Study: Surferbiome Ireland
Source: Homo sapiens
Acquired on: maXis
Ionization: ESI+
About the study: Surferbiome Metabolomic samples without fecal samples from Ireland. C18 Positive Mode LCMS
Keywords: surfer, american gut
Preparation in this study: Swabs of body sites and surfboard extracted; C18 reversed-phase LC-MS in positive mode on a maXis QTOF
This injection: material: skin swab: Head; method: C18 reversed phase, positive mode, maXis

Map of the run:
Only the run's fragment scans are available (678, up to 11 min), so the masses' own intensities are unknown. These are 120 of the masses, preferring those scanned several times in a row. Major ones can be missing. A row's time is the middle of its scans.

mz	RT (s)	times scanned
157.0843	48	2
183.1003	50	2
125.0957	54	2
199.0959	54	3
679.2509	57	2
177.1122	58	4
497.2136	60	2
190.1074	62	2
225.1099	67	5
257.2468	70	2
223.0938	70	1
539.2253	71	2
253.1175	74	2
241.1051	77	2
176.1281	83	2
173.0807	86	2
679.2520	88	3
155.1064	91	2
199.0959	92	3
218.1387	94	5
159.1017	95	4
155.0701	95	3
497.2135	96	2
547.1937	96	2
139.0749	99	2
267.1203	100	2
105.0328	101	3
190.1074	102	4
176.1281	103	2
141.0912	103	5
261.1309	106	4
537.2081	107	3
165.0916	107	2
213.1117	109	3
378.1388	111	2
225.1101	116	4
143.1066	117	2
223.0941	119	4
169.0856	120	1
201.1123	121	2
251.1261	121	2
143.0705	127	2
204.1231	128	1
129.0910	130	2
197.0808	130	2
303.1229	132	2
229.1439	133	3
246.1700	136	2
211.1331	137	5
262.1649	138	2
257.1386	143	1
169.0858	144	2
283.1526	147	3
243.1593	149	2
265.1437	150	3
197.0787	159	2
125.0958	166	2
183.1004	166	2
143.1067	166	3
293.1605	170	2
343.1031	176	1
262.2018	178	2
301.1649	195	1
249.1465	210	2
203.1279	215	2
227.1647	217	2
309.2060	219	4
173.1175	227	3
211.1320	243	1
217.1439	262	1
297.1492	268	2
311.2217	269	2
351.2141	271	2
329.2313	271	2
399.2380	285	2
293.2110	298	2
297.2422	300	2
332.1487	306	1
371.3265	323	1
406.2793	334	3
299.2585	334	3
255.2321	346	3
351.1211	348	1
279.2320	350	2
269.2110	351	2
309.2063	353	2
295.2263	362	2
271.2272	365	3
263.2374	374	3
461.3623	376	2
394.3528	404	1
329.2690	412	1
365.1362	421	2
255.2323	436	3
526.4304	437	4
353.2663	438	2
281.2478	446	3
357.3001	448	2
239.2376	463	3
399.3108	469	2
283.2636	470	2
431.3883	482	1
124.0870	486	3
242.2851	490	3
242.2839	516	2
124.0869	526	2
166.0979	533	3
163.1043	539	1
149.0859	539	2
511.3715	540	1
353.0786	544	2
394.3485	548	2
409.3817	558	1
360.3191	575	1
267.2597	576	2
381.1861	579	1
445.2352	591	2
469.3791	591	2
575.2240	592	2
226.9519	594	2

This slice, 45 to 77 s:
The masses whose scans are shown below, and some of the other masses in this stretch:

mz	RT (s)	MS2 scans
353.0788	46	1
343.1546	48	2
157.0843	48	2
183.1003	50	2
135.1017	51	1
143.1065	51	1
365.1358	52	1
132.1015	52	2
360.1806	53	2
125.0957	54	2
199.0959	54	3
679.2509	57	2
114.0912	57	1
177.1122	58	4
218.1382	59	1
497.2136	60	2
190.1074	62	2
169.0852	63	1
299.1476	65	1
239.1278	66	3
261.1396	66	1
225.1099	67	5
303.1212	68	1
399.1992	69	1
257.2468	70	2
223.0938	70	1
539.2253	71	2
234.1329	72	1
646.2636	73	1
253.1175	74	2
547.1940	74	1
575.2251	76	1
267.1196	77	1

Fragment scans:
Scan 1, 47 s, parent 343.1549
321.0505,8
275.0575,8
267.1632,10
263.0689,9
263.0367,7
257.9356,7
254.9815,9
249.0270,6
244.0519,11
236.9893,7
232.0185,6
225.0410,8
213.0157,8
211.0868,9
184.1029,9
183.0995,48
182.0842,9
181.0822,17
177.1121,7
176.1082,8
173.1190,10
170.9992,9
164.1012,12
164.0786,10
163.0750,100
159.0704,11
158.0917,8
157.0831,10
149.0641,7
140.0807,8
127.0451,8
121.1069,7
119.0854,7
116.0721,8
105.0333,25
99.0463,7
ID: Assigned product ions: 263.0689 C17H11O3+, 163.0750 C10H11O2+, 105.0333 C7H5O+. Tentatively Di(propylene glycol) dibenzoate, CC(COCC(C)OC(=O)c1ccccc1)OC(=O)c1ccccc1 or a related isomer (C20H22O5, [M+H]+). Confidence 0.57.
Candidates for C20H22O5 [M+H]+, with the chance of each:
  Di(propylene glycol) dibenzoate, CC(COCC(C)OC(=O)c1ccccc1)OC(=O)c1ccccc1 0.43
  2-(2-benzoyloxypropoxy)propyl benzoate, CC(COC(=O)c1ccccc1)OCC(C)OC(=O)c1ccccc1 0.04
  none of these 0.53

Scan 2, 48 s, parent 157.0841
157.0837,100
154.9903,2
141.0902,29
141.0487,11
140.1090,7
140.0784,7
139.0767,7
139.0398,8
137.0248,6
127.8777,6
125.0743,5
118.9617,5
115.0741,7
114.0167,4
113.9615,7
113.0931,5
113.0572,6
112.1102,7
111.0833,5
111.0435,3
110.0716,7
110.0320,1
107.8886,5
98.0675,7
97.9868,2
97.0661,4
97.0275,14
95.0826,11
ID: Neutral losses: C2H2O to 115.0741, CO2 to 113.0931. Tentative composition C6H14NaO3+. A better scan would help confirm this.

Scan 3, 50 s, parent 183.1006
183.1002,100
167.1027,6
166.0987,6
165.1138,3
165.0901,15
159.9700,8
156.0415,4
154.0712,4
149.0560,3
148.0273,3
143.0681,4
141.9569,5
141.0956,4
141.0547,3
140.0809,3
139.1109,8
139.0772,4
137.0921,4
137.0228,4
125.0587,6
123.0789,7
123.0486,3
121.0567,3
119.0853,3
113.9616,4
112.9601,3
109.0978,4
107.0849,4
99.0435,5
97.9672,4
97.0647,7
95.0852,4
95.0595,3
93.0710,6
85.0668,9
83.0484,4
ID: Neutral losses: H2O to 165.0901. Tentative composition C6H11N6O+. A better scan would help confirm this.

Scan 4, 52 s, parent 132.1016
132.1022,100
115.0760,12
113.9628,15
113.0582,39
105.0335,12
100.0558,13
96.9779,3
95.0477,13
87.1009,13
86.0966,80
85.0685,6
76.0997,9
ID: Neutral losses: CH2O2 to 86.0966. Ion formula C6H14NO2+; adduct and structure open. A better scan would help confirm this.

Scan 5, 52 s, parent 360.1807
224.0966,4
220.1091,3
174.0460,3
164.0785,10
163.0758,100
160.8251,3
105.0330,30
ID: Tentatively Di(propylene glycol) dibenzoate, CC(COCC(C)OC(=O)c1ccccc1)OC(=O)c1ccccc1 (C20H22O5, [M+NH4]+). Confidence 0.59. Class: Benzene and substituted derivatives.
Candidates for C20H22O5 [M+NH4]+, with the chance of each:
  Di(propylene glycol) dibenzoate, CC(COCC(C)OC(=O)c1ccccc1)OC(=O)c1ccccc1 0.59
  2-(2-benzoyloxypropoxy)propyl benzoate, CC(COC(=O)c1ccccc1)OCC(C)OC(=O)c1ccccc1 0.14
  2-(1-benzoyloxypropan-2-yloxy)propyl benzoate, CC(COC(=O)c1ccccc1)OC(C)COC(=O)c1ccccc1 0.06
  3-(3-benzoyloxypropoxy)propyl benzoate, O=C(OCCCOCCCOC(=O)c1ccccc1)c1ccccc1 0.04
  none of these 0.17

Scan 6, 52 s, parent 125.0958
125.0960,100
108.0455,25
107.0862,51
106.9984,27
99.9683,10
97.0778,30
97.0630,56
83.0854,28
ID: Neutral losses: H2O to 107.0862, C2H2O to 83.0854. Fragment formulas: 107.0862 C8H11+, 83.0854 C6H11+. Likely formula C8H12O ([M+H]+, ion C8H13O+).

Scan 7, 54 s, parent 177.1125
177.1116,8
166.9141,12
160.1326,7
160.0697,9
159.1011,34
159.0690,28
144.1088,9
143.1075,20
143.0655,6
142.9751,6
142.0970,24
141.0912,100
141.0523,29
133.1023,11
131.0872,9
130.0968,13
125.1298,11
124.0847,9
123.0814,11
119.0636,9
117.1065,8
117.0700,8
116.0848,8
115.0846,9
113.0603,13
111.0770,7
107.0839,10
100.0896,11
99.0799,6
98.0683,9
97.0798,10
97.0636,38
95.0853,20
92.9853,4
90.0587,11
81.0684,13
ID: Neutral losses: H2O to 159.1011, 2 H2O to 141.0912, 3 H2O to 123.0814. Peaks explained: 159.1011 C8H15O3+, 141.0912 C8H13O2+, 113.0603 C6H9O2+, 95.0853 C7H11+. Likely formula C8H16O4 ([M+H]+, ion C8H17O4+).

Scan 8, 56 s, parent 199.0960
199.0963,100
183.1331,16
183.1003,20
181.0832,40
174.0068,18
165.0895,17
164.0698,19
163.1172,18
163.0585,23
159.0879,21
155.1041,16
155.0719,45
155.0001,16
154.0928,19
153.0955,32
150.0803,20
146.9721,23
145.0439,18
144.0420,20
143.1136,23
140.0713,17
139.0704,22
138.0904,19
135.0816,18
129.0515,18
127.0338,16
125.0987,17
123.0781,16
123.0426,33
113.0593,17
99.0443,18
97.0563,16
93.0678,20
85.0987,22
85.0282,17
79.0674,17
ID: Tentative composition C10H15O4+. A better scan would help confirm this. Much of the strong signal is not assigned to this ion.

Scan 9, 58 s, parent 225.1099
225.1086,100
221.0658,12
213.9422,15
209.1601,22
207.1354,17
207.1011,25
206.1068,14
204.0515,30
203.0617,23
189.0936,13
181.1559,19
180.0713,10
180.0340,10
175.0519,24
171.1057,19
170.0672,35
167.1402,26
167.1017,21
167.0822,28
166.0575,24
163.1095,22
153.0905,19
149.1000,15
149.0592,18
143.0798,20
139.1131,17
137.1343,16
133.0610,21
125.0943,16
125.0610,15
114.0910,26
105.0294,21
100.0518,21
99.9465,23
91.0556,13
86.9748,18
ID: Tentative composition C10H18NaO4+. A better scan would help confirm this. Much of the strong signal is not assigned to this ion.

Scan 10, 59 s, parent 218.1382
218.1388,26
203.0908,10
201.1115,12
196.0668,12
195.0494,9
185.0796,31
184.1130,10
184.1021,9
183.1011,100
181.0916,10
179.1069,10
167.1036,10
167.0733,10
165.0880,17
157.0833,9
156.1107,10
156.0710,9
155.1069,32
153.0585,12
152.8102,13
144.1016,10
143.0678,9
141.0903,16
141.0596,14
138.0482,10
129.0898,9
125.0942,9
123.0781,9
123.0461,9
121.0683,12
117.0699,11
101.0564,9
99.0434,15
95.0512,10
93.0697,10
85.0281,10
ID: Ion formula C10H20NO4+; adduct and structure open. Confidence 0.90.

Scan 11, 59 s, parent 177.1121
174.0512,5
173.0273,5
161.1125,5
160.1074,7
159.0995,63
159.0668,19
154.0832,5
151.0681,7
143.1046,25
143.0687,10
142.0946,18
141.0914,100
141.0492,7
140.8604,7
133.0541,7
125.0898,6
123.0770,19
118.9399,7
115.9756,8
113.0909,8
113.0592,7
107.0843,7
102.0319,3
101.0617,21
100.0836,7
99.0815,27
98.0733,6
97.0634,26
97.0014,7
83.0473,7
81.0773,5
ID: Neutral losses: 2 H2O to 141.0914. Likely formula C8H16O4 ([M+H]+, ion C8H17O4+).

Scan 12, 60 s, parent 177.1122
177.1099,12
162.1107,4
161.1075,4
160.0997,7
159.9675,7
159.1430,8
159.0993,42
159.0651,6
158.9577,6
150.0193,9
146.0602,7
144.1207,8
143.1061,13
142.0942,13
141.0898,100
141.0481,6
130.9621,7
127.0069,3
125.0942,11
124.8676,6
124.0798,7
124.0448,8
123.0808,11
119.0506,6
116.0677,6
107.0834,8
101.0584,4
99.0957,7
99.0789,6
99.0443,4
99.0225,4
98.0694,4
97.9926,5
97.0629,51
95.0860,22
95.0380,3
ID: Neutral losses: 2 H2O to 141.0898, 3 H2O to 123.0808. Likely formula C8H16O4 ([M+H]+, ion C8H17O4+).

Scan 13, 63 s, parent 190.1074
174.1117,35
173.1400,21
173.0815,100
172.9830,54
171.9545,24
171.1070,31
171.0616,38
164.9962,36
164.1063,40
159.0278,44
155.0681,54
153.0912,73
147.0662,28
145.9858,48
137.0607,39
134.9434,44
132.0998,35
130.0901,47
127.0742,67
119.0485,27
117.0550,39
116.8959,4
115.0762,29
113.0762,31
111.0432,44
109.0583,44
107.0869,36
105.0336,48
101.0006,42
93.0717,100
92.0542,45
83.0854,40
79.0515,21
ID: Neutral losses: NH3 to 173.0815. By mass alone: 117.0550 C5H9O3+, 115.0762 C6H11O2+, 83.0854 C6H11+. No formula scored well. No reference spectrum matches.

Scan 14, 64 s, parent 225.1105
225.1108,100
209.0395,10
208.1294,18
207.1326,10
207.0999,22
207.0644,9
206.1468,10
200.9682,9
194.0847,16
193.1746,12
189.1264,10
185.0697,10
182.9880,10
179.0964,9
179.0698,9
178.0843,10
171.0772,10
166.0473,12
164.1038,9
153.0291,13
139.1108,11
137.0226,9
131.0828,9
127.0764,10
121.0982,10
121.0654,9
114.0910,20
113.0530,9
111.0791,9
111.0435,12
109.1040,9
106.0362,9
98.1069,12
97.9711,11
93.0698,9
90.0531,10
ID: Neutral losses: H2O to 207.0999, 3 H2O to 171.0772, C3H2O3 to 139.1108. Tentative composition C10H18NaO4+. A better scan would help confirm this.

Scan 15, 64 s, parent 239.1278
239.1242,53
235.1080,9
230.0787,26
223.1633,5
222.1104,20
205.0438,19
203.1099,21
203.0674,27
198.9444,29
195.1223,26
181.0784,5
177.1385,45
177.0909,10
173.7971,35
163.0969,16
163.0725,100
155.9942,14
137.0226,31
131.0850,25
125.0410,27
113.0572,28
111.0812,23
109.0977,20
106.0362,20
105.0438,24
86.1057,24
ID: By mass alone: 131.0850 C10H11+, 111.0812 C7H11O+. No formula scored well. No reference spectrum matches.

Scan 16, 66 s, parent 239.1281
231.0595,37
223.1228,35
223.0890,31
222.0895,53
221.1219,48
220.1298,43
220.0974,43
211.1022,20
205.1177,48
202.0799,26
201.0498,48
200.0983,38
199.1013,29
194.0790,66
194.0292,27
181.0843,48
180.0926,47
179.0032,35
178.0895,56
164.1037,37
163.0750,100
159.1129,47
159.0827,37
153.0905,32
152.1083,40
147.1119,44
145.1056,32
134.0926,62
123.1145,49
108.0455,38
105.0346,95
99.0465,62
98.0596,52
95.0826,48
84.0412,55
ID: Assigned product ions: 163.0750 C10H11O2+, 153.0905 C9H13O2+. Tentative composition C13H19O4+. Much of the strong signal is not assigned to this ion.

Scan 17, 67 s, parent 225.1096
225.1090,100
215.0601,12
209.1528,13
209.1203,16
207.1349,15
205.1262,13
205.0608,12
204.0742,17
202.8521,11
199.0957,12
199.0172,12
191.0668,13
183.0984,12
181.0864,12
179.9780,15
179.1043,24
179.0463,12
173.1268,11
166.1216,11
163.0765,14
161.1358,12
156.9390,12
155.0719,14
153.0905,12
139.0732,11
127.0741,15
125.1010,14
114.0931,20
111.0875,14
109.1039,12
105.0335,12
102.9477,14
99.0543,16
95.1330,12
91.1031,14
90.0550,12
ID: Neutral losses: C2H2O to 183.0984, CH2O2 to 179.1043. Tentative composition C10H18NaO4+. A better scan would help confirm this.

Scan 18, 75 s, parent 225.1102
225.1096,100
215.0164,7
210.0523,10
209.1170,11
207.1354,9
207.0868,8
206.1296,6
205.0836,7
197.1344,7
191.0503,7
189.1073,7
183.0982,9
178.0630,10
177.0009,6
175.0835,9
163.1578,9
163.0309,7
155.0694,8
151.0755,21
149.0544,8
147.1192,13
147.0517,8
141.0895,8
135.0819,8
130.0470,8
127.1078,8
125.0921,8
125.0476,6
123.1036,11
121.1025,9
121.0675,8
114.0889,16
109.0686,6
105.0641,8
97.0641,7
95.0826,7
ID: Neutral losses: C2H2O to 183.0982. Tentative composition C10H18NaO4+. A better scan would help confirm this.

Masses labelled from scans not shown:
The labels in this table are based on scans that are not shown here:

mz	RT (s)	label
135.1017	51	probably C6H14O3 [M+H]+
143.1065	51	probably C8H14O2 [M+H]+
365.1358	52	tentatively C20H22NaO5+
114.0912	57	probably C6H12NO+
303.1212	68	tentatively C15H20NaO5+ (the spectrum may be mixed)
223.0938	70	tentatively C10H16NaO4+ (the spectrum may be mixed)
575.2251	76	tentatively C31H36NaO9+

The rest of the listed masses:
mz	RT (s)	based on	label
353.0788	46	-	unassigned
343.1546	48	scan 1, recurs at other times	tentatively Di(propylene glycol) dibenzoate or an isomer, C20H22O5 [M+H]+, usually a lab contaminant (perhaps background, or a peak's tail)
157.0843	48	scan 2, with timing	probably [M+Na]+ of the molecule that gives 135.1017 (C6H14O3)
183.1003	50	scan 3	tentatively C6H11N6O+
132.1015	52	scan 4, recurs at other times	probably C6H14NO2+ (perhaps background, or a peak's tail)
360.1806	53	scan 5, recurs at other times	tentatively Di(propylene glycol) dibenzoate, C20H22O5 [M+NH4]+, usually a lab contaminant (perhaps background, or a peak's tail)
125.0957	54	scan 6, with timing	probably [M+H-H2O]+ of the molecule that gives 143.1065 (C8H14O2)
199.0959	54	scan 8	tentatively C10H15O4+ (the spectrum may be mixed)
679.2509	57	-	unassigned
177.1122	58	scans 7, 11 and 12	probably C8H16O4 [M+H]+
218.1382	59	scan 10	C10H20NO4+
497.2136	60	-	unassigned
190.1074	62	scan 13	unassigned
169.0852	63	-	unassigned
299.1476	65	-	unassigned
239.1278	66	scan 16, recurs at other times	tentatively C13H19O4+ (the spectrum may be mixed) (perhaps background, or a peak's tail)
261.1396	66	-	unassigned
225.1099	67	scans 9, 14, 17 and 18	tentatively C10H18NaO4+ (the spectrum may be mixed)
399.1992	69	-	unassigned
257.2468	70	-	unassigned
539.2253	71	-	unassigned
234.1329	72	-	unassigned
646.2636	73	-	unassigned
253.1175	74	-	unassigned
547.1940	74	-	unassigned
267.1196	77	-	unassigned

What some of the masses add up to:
- At 51 s, 2 masses probably come from one molecule, C6H14O3: 135.1017 [M+H]+ and 157.0843 [M+Na]+.
- At 51 s, 2 masses probably come from one molecule, C8H14O2: 143.1065 [M+H]+ and 125.0957 [M+H-H2O]+.